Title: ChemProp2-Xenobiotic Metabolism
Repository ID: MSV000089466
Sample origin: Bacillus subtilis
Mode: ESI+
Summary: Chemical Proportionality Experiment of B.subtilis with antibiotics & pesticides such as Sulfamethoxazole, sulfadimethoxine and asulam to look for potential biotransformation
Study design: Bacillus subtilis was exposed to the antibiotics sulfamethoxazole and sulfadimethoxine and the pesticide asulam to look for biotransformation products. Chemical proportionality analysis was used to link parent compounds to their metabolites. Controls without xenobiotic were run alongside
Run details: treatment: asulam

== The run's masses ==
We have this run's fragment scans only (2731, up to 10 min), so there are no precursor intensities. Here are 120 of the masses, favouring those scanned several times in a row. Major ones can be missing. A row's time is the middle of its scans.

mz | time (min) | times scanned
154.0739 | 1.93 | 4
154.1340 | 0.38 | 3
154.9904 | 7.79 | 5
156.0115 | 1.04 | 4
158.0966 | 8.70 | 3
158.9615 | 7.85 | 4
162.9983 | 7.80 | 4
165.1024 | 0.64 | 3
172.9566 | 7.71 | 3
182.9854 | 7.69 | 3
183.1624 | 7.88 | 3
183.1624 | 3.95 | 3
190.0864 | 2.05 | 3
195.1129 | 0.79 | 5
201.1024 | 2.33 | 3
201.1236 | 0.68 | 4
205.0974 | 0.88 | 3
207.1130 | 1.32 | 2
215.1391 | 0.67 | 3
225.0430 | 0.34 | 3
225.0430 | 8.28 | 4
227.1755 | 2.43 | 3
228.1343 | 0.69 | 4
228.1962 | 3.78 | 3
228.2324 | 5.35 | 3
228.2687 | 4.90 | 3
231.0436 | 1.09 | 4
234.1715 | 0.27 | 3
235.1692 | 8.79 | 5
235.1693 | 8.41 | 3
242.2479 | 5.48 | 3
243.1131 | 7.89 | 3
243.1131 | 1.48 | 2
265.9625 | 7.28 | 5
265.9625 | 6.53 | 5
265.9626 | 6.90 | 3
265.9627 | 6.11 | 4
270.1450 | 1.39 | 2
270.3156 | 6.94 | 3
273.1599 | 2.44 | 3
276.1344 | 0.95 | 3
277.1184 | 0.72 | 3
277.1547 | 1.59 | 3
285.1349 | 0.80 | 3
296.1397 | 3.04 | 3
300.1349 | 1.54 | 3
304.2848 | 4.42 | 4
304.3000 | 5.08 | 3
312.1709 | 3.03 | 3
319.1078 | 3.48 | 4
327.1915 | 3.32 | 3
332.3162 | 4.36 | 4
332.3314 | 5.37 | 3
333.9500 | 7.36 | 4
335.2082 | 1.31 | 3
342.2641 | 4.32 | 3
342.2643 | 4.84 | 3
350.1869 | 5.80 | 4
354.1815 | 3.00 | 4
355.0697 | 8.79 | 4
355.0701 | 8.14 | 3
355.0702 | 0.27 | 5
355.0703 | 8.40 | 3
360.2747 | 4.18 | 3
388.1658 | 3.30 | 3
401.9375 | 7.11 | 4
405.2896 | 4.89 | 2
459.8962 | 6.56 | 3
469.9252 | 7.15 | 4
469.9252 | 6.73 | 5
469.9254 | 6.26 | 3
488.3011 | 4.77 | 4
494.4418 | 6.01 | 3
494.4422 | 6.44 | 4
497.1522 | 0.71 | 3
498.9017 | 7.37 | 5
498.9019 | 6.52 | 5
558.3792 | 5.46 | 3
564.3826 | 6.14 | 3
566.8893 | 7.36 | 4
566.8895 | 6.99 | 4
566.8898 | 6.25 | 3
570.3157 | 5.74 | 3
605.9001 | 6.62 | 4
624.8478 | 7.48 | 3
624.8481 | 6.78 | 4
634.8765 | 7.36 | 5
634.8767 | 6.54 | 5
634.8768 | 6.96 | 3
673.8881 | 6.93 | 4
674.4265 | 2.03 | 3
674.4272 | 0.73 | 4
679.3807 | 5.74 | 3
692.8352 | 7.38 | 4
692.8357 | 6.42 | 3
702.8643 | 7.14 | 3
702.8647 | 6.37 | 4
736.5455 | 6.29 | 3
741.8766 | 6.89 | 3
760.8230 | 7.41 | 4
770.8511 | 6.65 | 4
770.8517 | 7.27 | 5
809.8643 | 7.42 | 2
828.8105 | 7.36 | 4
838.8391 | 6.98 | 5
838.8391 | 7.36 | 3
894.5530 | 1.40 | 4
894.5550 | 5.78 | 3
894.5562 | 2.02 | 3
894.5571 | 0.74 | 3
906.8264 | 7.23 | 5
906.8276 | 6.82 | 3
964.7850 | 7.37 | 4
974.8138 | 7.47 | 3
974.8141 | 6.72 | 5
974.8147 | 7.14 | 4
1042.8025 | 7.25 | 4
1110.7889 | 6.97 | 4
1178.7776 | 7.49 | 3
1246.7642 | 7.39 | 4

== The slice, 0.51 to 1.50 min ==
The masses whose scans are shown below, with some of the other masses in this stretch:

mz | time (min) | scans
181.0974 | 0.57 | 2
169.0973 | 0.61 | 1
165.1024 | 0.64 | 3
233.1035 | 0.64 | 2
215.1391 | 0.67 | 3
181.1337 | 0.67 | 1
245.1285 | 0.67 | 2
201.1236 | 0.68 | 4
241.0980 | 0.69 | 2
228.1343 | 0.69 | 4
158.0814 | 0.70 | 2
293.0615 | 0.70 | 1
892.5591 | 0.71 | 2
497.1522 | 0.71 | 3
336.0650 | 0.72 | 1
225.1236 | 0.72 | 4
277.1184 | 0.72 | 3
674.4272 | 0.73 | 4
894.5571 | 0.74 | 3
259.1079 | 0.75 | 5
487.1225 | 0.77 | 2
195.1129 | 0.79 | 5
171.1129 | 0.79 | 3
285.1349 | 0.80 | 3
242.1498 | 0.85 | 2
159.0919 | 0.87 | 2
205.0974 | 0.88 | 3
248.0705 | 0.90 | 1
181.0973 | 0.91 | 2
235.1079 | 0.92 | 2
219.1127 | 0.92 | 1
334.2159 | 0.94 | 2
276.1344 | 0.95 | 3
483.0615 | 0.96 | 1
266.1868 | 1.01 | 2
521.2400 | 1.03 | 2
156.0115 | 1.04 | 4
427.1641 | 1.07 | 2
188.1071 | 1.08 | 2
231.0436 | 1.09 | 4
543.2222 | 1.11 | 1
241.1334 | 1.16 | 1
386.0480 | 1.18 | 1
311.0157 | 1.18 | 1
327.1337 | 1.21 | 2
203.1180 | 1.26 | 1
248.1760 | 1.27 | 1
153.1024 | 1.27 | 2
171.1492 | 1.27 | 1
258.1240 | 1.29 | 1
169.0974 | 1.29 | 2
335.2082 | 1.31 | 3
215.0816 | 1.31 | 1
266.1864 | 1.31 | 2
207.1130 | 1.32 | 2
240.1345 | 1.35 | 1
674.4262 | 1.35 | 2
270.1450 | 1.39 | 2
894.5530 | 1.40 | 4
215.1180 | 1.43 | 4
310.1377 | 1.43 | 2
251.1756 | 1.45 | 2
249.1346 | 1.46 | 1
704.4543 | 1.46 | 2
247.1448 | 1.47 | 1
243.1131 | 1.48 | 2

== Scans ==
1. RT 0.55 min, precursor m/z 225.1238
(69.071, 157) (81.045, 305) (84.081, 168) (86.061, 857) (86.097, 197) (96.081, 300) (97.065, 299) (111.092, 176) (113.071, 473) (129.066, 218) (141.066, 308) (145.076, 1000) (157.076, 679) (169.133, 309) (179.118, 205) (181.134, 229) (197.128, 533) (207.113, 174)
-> Composition C11H17N2O3+; not identified further. Estimated probability 0.94.
Peaks:
  69.071: C5H9+ loss of C6H8N2O3
  81.045: C4H5N2+ loss of C7H12O3
  84.081: C5H10N+ loss of C6H7NO3
  86.061: C4H8NO+ loss of C7H9NO2
  86.097: C5H12N+ loss of C6H5NO3
  96.081: C6H10N+ loss of C5H7NO3
  97.065: C6H9O+ loss of C5H8N2O2
  111.092: C6H11N2+ loss of C5H6O3
  113.071: C5H9N2O+ loss of C6H8O2
  129.066: C5H9N2O2+ loss of C6H8O
  141.066: C6H9N2O2+ loss of C5H8O
  145.076: C9H9N2+
  157.076: C10H9N2+
  169.133: C9H17N2O+ loss of C2O2
  179.118: C10H15N2O+ loss of CH2O2
  181.134: C10H17N2O+ loss of CO2
  197.128: C10H17N2O2+ loss of CO
  207.113: C11H15N2O2+ loss of H2O

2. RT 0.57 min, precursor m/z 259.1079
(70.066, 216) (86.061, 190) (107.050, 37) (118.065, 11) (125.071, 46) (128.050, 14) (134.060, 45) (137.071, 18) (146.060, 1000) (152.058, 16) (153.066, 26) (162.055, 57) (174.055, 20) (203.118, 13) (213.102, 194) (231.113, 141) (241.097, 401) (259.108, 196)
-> Composition C14H15N2O3+; not identified further. Estimated probability 1.00.
Ranked candidates for C14H14N2O3 [M+H]+:
  14% O=C1C(=Cc2ccccc2)NC(=O)C2(O)CCCN12
  5% O=C1CCCN1C(=O)Cc1c[nH]c2ccc(O)cc12 (in silico)
  81% none of these
Peaks:
  70.066: C4H8N+ loss of C10H7NO3
  86.061: C4H8NO+ loss of C10H7NO2
  125.071: C6H9N2O+ loss of C8H6O2
  134.060: C8H8NO+ loss of C6H7NO2
  146.060: C9H8NO+ loss of C5H7NO2
  162.055: C9H8NO2+ loss of C5H7NO
  213.102: C13H13N2O+ loss of CH2O2
  231.113: C13H15N2O2+ loss of CO
  241.097: C14H13N2O2+ loss of H2O
  259.108: C14H15N2O3+ (precursor)

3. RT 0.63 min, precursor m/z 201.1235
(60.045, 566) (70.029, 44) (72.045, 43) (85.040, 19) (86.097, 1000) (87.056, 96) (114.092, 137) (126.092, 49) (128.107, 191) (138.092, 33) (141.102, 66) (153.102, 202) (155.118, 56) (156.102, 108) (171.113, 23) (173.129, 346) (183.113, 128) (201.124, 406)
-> Ion C9H17N2O3+, likely [M+H]+ of C9H16N2O3; structure open. Estimated probability 0.90. Likely class: Carboxylic acids and derivatives.
Peaks:
  60.045: C2H6NO+ loss of C7H11NO2
  70.029: C3H4NO+ loss of C6H13NO2
  72.045: C3H6NO+ loss of C6H11NO2
  86.097: C5H12N+ loss of C4H5NO3
  87.056: C3H7N2O+ loss of C6H10O2
  114.092: C6H12NO+ loss of C3H5NO2
  126.092: C7H12NO+ loss of C2H5NO2
  128.107: C7H14NO+ loss of C2H3NO2
  141.102: C7H13N2O+ loss of C2H4O2
  153.102: C8H13N2O+ loss of CH4O2
  155.118: C8H15N2O+ loss of CH2O2
  156.102: C8H14NO2+ loss of CH3NO
  173.129: C8H17N2O2+ loss of CO
  183.113: C9H15N2O2+ loss of H2O
  201.124: C9H17N2O3+ (precursor)

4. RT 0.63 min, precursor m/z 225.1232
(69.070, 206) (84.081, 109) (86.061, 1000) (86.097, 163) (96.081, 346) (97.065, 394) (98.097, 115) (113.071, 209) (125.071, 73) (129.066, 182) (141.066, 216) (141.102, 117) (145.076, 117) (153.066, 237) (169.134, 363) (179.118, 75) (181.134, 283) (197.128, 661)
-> Composition C11H17N2O3+; not identified further. Estimated probability 1.00.
Peaks:
  69.070: C5H9+ loss of C6H8N2O3
  84.081: C5H10N+ loss of C6H7NO3
  86.061: C4H8NO+ loss of C7H9NO2
  86.097: C5H12N+ loss of C6H5NO3
  96.081: C6H10N+ loss of C5H7NO3
  97.065: C6H9O+ loss of C5H8N2O2
  98.097: C6H12N+ loss of C5H5NO3
  113.071: C5H9N2O+ loss of C6H8O2
  125.071: C6H9N2O+ loss of C5H8O2
  129.066: C5H9N2O2+ loss of C6H8O
  141.066: C6H9N2O2+ loss of C5H8O
  141.102: C7H13N2O+ loss of C4H4O2
  145.076: C9H9N2+
  153.066: C7H9N2O2+ loss of C4H8O
  169.134: C9H17N2O+ loss of C2O2
  179.118: C10H15N2O+ loss of CH2O2
  181.134: C10H17N2O+ loss of CO2
  197.128: C10H17N2O2+ loss of CO

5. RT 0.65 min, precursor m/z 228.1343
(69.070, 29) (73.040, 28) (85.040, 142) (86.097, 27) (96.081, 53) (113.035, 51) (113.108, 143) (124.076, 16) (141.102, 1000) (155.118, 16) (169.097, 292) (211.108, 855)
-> Ion C10H18N3O3+, likely [M+H]+ of C10H17N3O3; structure open. Estimated probability 0.90. Likely class: Carboxylic acids and derivatives.
Ranked candidates for C10H17N3O3 [M+H]+:
  39% Cordycedipeptide A, CCC(C)C1NC(=O)C(CC(N)=O)NC1=O
  20% CC(C)CC1NC(=O)C(CC(N)=O)NC1=O
  41% none of these
Peaks:
  85.040: C3H5N2O+ loss of C7H13NO2
  96.081: C6H10N+ loss of C4H8N2O3
  113.035: C4H5N2O2+ loss of C6H13NO
  113.108: C6H13N2+ loss of C4H5NO3
  141.102: C7H13N2O+ loss of C3H5NO2
  169.097: C8H13N2O2+ loss of C2H5NO
  211.108: C10H15N2O3+ loss of NH3

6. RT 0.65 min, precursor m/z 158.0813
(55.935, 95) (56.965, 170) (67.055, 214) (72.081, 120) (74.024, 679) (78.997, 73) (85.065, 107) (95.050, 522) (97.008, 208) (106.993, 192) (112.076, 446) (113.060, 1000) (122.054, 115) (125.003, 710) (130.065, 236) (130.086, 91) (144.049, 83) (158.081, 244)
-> Composition C7H12NO3+; not identified further. Estimated probability 0.98.
Peaks:
  67.055: C5H7+ loss of C2H5NO3
  72.081: C4H10N+ loss of C3H2O3
  74.024: C2H4NO2+ loss of C5H8O
  85.065: C5H9O+ loss of C2H3NO2
  95.050: C6H7O+ loss of CH5NO2
  112.076: C6H10NO+ loss of CH2O2
  113.060: C6H9O2+ loss of CH3NO
  130.086: C6H12NO2+ loss of CO
  158.081: C7H12NO3+ (precursor)

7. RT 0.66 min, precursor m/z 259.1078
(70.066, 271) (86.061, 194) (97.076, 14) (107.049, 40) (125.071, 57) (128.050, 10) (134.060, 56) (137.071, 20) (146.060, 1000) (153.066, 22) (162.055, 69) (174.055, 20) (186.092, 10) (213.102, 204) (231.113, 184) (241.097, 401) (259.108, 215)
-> Ion C14H15N2O3+, likely [M+H]+ of C14H14N2O3; structure open. Estimated probability 0.80.
Ranked candidates for C14H14N2O3 [M+H]+:
  13% O=C1NC(=Cc2ccc(O)cc2)C(=O)N2CCCC12 (in silico)
  3% O=C1C(=Cc2ccccc2)NC(=O)C2(O)CCCN12
  84% none of these
Peaks:
  70.066: C4H8N+ loss of C10H7NO3
  86.061: C4H8NO+ loss of C10H7NO2
  125.071: C6H9N2O+ loss of C8H6O2
  134.060: C8H8NO+ loss of C6H7NO2
  146.060: C9H8NO+ loss of C5H7NO2
  162.055: C9H8NO2+ loss of C5H7NO
  213.102: C13H13N2O+ loss of CH2O2
  231.113: C13H15N2O2+ loss of CO
  241.097: C14H13N2O2+ loss of H2O
  259.108: C14H15N2O3+ (precursor)

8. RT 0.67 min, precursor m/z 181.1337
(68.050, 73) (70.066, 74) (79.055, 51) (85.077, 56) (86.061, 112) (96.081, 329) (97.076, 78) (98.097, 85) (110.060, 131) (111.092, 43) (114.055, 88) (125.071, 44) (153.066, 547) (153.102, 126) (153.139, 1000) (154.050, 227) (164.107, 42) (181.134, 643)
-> Composition C10H17N2O+; not identified further. Estimated probability 0.99.
Peaks:
  68.050: C4H6N+ loss of C6H11NO
  70.066: C4H8N+ loss of C6H9NO
  79.055: C6H7+ loss of C4H10N2O
  85.077: C4H9N2+ loss of C6H8O
  86.061: C4H8NO+ loss of C6H9N
  96.081: C6H10N+ loss of C4H7NO
  97.076: C5H9N2+ loss of C5H8O
  98.097: C6H12N+ loss of C4H5NO
  110.060: C6H8NO+ loss of C4H9N
  111.092: C6H11N2+ loss of C4H6O
  125.071: C6H9N2O+ loss of C4H8
  153.102: C8H13N2O+ loss of C2H4
  153.139: C9H17N2+ loss of CO
  164.107: C10H14NO+ loss of NH3
  181.134: C10H17N2O+ (precursor)

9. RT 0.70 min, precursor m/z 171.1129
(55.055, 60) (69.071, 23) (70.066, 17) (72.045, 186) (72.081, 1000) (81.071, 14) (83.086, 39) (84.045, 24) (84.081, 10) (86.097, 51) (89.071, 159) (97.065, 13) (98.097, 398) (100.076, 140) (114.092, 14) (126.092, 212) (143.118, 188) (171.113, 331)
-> Composition C8H15N2O2+; not identified further. Estimated probability 1.00. Likely class: Carboxylic acids and derivatives.
Peaks:
  55.055: C4H7+ loss of C4H8N2O2
  72.045: C3H6NO+ loss of C5H9NO
  72.081: C4H10N+ loss of C4H5NO2
  86.097: C5H12N+ loss of C3H3NO2
  89.071: C3H9N2O+ loss of C5H6O
  98.097: C6H12N+ loss of C2H3NO2
  100.076: C5H10NO+ loss of C3H5NO
  126.092: C7H12NO+ loss of CH3NO
  143.118: C7H15N2O+ loss of CO
  171.113: C8H15N2O2+ (precursor)

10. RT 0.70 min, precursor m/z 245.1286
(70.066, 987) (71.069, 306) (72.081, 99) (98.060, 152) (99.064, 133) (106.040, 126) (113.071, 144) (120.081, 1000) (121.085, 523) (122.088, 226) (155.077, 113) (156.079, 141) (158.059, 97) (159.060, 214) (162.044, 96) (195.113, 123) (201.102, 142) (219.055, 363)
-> Composition C14H17N2O2+; not identified further. Estimated probability 0.99. Likely class: Carboxylic acids and derivatives.
Peaks:
  70.066: C4H8N+ loss of C10H9NO2
  72.081: C4H10N+ loss of C10H7NO2
  98.060: C5H8NO+ loss of C9H9NO
  113.071: C5H9N2O+ loss of C9H8O
  120.081: C8H10N+ loss of C6H7NO2
  158.059: C10H8NO+ loss of C4H9NO
  195.113: C10H15N2O2+ loss of C4H2
  201.102: C12H13N2O+ loss of C2H4O

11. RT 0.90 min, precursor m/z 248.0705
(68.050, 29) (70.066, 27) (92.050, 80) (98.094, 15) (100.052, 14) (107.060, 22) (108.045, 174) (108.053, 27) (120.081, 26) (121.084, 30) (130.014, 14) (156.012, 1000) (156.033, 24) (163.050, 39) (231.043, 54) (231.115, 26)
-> [M+NH4]+ of C8H10N2O4S: Asulam, COC(=O)NS(=O)(=O)c1ccc(N)cc1. Estimated probability 0.96.
Ranked candidates for C8H10N2O4S [M+NH4]+:
  96% Asulam, COC(=O)NS(=O)(=O)c1ccc(N)cc1
  4% none of these
Peaks:
  92.050: C6H6N+ (piece *c1ccc(N)cc1)
  108.045: C6H6NO+ loss of C2H8N2O3S
  156.012: C6H6NO2S+ (piece *S(=O)(=O)c1ccc(N)cc1)

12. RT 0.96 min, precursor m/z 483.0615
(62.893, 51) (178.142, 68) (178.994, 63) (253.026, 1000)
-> Elutes with scan 11, and together they fit one molecule, C8H10N2O4S, as [M+NH4]+ there and [2M+Na]+ here. [2M+Na]+ of C8H10N2O4S: Asulam, COC(=O)NS(=O)(=O)c1ccc(N)cc1. Estimated probability 0.90. Likely class: Benzene and substituted derivatives. This ion alone may not settle the call.

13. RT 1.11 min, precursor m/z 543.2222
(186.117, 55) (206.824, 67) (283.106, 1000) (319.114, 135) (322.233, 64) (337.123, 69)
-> Composition C28H32N4NaO6+; not identified further. This ion alone may not settle the call. Estimated probability 0.94.
Peaks:
  283.106: C14H16N2NaO3+
  319.114: C13H18N3NaO5+•
  337.123: C24H17O2+

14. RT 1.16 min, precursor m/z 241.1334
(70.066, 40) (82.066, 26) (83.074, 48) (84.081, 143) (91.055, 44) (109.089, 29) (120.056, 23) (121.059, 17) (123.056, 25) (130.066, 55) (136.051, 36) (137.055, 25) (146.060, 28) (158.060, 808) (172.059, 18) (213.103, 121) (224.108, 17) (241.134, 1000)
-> Ion C15H17N2O+, likely [M+H]+ of C15H16N2O; structure open. Estimated probability 0.72.
Peaks:
  70.066: C4H8N+ loss of C11H9NO
  84.081: C5H10N+ loss of C10H7NO
  91.055: C7H7+ loss of C8H10N2O
  130.066: C9H8N+ loss of C6H9NO
  158.060: C10H8NO+ loss of C5H9N
  213.103: C13H13N2O+ loss of C2H4
  241.134: C15H17N2O+ (precursor)

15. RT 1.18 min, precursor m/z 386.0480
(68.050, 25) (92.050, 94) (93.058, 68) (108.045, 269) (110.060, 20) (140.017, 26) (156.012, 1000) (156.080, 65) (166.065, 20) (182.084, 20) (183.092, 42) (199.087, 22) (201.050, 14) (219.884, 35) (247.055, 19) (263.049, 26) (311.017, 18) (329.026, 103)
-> Ion C14H16N3O6S2+, likely [M+H]+ of C14H15N3O6S2; structure open. Estimated probability 1.00. Likely class: Benzene and substituted derivatives.
Ranked candidates for C14H15N3O6S2 [M+H]+:
  24% Nc1ccc(S(=O)(=O)Nc2ccc(S(=O)(=O)NCC(=O)O)cc2)cc1
  3% COC(=O)NS(=O)(=O)c1ccc(NS(=O)(=O)c2ccc(N)cc2)cc1 (in silico)
  73% none of these
Peaks:
  92.050: C6H6N+
  108.045: C6H6NO+
  156.012: C6H6NO2S+
  156.080: C11H10N+
  183.092: C12H11N2+
  329.026: C12H13N2O5S2+ loss of C2H3NO

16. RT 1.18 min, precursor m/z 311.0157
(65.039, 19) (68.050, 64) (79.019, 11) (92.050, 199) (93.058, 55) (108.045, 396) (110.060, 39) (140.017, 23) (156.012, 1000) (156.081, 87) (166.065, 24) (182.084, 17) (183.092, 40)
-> Composition C12H11N2O4S2+; not identified further. Estimated probability 0.92. Likely class: Benzene and substituted derivatives.
Peaks:
  68.050: C4H6N+
  92.050: C6H6N+
  108.045: C6H6NO+
  156.012: C6H6NO2S+ loss of C6H5NO2S
  156.081: C11H10N+ loss of CHNO4S2

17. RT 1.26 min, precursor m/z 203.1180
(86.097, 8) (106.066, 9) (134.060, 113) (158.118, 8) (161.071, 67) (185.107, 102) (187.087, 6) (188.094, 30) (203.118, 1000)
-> Composition C12H15N2O+; not identified further. Possibly formed in the source. Estimated probability 0.99.
Peaks:
  106.066: C7H8N+ loss of C5H7NO
  134.060: C8H8NO+ loss of C4H7N
  161.071: C9H9N2O+ loss of C3H6
  185.107: C12H13N2+ loss of H2O
  187.087: C11H11N2O+ loss of CH4
  188.094: C11H12N2O+•
  203.118: C12H15N2O+ (precursor)

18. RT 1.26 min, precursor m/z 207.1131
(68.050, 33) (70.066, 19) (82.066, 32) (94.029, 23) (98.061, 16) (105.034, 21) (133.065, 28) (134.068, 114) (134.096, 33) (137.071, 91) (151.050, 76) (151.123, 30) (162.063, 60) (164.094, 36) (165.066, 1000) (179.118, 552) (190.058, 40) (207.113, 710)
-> Composition C11H15N2O2+; not identified further. Estimated probability 0.99.
Peaks:
  137.071: C7H9N2O+ loss of C4H6O
  151.050: C7H7N2O2+ loss of C4H8
  165.066: C8H9N2O2+ loss of C3H6
  179.118: C10H15N2O+ loss of CO
  207.113: C11H15N2O2+ (precursor)

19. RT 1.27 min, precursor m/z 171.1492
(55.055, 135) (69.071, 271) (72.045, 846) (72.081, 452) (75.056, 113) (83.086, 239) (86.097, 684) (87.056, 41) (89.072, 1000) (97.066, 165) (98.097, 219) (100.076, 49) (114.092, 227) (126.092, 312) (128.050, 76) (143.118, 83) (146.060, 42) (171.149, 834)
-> Ion C9H19N2O+, likely [M+H]+ of C9H18N2O; structure open. Estimated probability 0.91.
Ranked candidates for C9H18N2O [M+H]+:
  23% 3-Cyclohexyl-1,1-dimethylurea, CN(C)C(=O)NC1CCCCC1
  77% none of these
Peaks:
  55.055: C4H7+ loss of C5H12N2O
  69.071: C5H9+ loss of C4H10N2O
  72.045: C3H6NO+ loss of C6H13N
  72.081: C4H10N+ loss of C5H9NO
  75.056: C2H7N2O+ loss of C7H12
  83.086: C6H11+ loss of C3H8N2O
  86.097: C5H12N+ loss of C4H7NO
  87.056: C3H7N2O+ loss of C6H12
  89.072: C3H9N2O+ loss of C6H10
  97.066: C6H9O+ loss of C3H10N2
  98.097: C6H12N+ loss of C3H7NO
  100.076: C5H10NO+ loss of C4H9N
  114.092: C6H12NO+ loss of C3H7N
  126.092: C7H12NO+ loss of C2H7N
  143.118: C7H15N2O+ loss of C2H4
  171.149: C9H19N2O+ (precursor)

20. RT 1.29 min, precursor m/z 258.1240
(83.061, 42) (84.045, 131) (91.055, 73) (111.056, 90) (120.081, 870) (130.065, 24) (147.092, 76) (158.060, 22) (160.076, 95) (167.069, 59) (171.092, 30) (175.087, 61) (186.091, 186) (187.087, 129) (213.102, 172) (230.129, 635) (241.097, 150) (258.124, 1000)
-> Composition C14H16N3O2+; not identified further. Estimated probability 0.99.
Peaks:
  83.061: C4H7N2+ loss of C10H9NO2
  84.045: C4H6NO+ loss of C10H10N2O
  91.055: C7H7+ loss of C7H9N3O2
  111.056: C5H7N2O+ loss of C9H9NO
  120.081: C8H10N+ loss of C6H6N2O2
  147.092: C9H11N2+ loss of C5H5NO2
  160.076: C10H10NO+ loss of C4H6N2O
  175.087: C10H11N2O+ loss of C4H5NO
  186.091: C12H12NO+ loss of C2H4N2O
  187.087: C11H11N2O+ loss of C3H5NO
  213.102: C13H13N2O+ loss of CH3NO
  230.129: C13H16N3O+ loss of CO
  241.097: C14H13N2O2+ loss of NH3
  258.124: C14H16N3O2+ (precursor)

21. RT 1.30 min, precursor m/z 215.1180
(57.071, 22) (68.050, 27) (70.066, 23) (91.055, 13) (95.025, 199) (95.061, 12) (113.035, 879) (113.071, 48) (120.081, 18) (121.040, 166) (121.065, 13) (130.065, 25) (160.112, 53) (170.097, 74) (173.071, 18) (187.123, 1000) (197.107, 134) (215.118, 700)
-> Composition C13H15N2O+; not identified further. Possibly formed in the source. Estimated probability 0.99.
Peaks:
  95.025: C4H3N2O+ loss of C9H12
  113.071: C5H9N2O+ loss of C8H6
  121.040: C6H5N2O+ loss of C7H10
  160.112: C11H14N+ loss of C2HNO
  170.097: C12H12N+ loss of CH3NO
  187.123: C12H15N2+ loss of CO
  197.107: C13H13N2+ loss of H2O
  215.118: C13H15N2O+ (precursor)

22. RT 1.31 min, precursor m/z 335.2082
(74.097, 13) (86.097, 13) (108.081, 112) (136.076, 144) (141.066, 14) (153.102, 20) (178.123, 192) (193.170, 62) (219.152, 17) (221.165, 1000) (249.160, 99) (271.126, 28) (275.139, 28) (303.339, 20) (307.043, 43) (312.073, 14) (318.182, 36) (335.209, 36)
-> Best ion formula, uncertain: C17H27N4O3+. Estimated probability 0.76.
Peaks:
  108.081: C7H10N+
  136.076: C8H10NO+ loss of C9H17N3O2
  178.123: C11H16NO+ loss of C6H11N3O2
  193.170: C12H21N2+ loss of C5H6N2O3
  221.165: C13H21N2O+ loss of C4H6N2O2
  249.160: C14H21N2O2+ loss of C3H6N2O
  335.209: C17H27N4O3+ (precursor)

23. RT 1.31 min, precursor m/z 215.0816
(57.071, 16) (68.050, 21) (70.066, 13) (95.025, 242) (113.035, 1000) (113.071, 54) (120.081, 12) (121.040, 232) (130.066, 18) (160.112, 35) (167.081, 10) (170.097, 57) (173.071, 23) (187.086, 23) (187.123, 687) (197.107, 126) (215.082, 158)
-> Ion C12H11N2O2+, likely [M+H]+ of C12H10N2O2; structure open. Estimated probability 0.91.
Ranked candidates for C12H10N2O2 [M+H]+:
  16% O=C(C=Cc1ccc(O)cc1)c1cnc[nH]1 (in silico)
  84% none of these
Peaks:
  95.025: C4H3N2O+ loss of C8H8O
  113.035: C4H5N2O2+ loss of C8H6
  121.040: C6H5N2O+ loss of C6H6O
  215.082: C12H11N2O2+ (precursor)

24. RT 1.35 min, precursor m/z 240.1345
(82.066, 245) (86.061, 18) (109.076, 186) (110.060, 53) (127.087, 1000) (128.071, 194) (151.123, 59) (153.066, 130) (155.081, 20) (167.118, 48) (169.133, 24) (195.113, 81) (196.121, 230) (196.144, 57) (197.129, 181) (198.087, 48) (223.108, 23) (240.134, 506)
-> Best ion formula, uncertain: C11H18N3O3+. Estimated probability 0.64.
Peaks:
  82.066: C5H8N+ loss of C6H10N2O3
  109.076: C6H9N2+ loss of C5H9NO3
  110.060: C6H8NO+ loss of C5H10N2O2
  127.087: C6H11N2O+ loss of C5H7NO2
  128.071: C6H10NO2+ loss of C5H8N2O
  151.123: C9H15N2+ loss of C2H3NO3
  153.066: C7H9N2O2+ loss of C4H9NO
  167.118: C9H15N2O+ loss of C2H3NO2
  195.113: C10H15N2O2+ loss of CH3NO
  196.121: C10H16N2O2+•
  196.144: C10H18N3O+ loss of CO2
  197.129: C10H17N2O2+ loss of HNCO
  198.087: C8H12N3O3+ loss of C3H6
  240.134: C11H18N3O3+ (precursor)

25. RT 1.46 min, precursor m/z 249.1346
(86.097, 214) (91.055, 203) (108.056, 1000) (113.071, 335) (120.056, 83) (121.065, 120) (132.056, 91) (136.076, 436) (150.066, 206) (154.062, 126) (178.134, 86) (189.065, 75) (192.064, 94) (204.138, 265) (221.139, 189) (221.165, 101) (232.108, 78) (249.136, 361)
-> Neutral losses: CO to 221.139. Candidate ion formulas, none certain: C12H17N4O2+ 0.85. Assuming C12H17N4O2+: assigned ions: 232.108 C12H14N3O2+, 178.134 C10H16N3+, 154.062 C6H8N3O2+, 150.066 C7H8N3O+, 136.076 C8H10NO+, 132.056 C7H6N3+, 121.065 C8H9O+, 120.056 C6H6N3+, 113.071 C5H9N2O+, 108.056 C5H6N3+, 91.055 C7H7+, 86.097 C5H12N+. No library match.

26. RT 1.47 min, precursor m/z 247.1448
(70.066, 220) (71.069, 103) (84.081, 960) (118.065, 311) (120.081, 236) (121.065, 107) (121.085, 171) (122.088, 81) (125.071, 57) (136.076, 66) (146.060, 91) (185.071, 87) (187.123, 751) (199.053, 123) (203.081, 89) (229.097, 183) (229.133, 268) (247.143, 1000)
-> Neutral losses: C2H4O2 to 187.123. Candidate ion formulas, none certain: C14H19N2O2+ 0.79. Assuming C14H19N2O2+: assigned ions: 229.133 C14H17N2O+, 203.081 C11H11N2O2+, 187.123 C12H15N2+, 185.071 C11H9N2O+, 146.060 C9H8NO+, 136.076 C8H10NO+, 125.071 C6H9N2O+, 121.065 C8H9O+, 120.081 C8H10N+, 118.065 C8H8N+, 84.081 C5H10N+, 70.066 C4H8N+. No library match.

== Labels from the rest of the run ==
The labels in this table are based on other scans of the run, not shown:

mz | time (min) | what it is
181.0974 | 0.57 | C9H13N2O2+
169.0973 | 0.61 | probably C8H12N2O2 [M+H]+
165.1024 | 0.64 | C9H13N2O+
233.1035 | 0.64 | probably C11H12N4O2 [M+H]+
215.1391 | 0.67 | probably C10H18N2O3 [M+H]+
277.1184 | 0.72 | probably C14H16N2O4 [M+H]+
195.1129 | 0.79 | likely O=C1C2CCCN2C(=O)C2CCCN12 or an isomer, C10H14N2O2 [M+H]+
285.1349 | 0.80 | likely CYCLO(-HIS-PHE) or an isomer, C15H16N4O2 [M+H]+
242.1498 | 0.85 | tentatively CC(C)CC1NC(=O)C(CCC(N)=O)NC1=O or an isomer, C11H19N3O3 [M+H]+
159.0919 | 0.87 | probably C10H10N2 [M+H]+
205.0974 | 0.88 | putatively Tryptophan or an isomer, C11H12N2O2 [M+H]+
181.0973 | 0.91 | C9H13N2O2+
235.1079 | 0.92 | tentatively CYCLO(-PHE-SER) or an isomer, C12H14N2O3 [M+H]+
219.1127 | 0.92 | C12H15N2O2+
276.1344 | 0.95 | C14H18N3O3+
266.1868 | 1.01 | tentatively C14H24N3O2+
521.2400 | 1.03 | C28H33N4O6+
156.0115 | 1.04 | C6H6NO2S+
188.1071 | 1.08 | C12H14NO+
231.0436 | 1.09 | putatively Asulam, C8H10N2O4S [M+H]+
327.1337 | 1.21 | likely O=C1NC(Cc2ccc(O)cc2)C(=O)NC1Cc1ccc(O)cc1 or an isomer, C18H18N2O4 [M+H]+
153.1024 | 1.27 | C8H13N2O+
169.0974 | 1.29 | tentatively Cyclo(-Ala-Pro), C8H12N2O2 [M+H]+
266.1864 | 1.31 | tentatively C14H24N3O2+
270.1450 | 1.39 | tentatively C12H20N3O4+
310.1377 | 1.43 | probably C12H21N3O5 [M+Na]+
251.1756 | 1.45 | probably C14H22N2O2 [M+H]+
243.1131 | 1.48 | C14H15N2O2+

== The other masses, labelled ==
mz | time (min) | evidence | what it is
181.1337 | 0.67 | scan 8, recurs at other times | C10H17N2O+ (perhaps background, or a peak's tail)
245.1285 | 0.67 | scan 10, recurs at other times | C14H17N2O2+ (perhaps background, or a peak's tail)
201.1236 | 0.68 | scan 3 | probably C9H16N2O3 [M+H]+
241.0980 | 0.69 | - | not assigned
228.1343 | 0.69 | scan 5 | probably C10H17N3O3 [M+H]+
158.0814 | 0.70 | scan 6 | C7H12NO3+
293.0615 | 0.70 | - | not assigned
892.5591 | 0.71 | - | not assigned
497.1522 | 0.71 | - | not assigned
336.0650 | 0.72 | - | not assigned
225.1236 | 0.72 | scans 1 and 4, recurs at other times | C11H17N2O3+ (perhaps background, or a peak's tail)
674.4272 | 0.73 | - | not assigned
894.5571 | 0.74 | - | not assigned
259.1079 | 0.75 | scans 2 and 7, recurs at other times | probably C14H14N2O3 [M+H]+ (perhaps background, or a peak's tail)
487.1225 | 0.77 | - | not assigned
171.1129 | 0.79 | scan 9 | C8H15N2O2+
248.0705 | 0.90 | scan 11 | Asulam, C8H10N2O4S [M+NH4]+
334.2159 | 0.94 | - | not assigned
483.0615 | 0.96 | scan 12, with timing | probably [2M+Na]+ of the molecule that gives 248.0705 (Asulam)
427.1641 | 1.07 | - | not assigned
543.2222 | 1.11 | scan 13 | probably C28H32N4NaO6+
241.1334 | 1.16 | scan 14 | probably C15H16N2O [M+H]+
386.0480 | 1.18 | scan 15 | probably C14H15N3O6S2 [M+H]+
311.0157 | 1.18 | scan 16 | C12H11N2O4S2+
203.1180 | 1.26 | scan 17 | C12H15N2O+
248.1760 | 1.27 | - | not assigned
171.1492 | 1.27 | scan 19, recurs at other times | probably C9H18N2O [M+H]+ (perhaps background, or a peak's tail)
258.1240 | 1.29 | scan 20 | C14H16N3O2+
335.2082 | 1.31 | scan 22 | tentatively C17H27N4O3+
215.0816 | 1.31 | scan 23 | probably C12H10N2O2 [M+H]+
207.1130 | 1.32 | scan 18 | C11H15N2O2+
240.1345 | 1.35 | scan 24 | tentatively C11H18N3O3+
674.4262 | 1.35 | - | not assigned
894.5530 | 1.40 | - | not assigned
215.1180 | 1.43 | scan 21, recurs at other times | C13H15N2O+ (perhaps background, or a peak's tail)
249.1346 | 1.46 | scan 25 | not assigned
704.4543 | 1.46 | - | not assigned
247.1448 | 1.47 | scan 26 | not assigned

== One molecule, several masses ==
- At 0.90 min, 2 masses probably come from one molecule, Asulam (C8H10N2O4S): 248.0705 [M+NH4]+ and 483.0615 [2M+Na]+.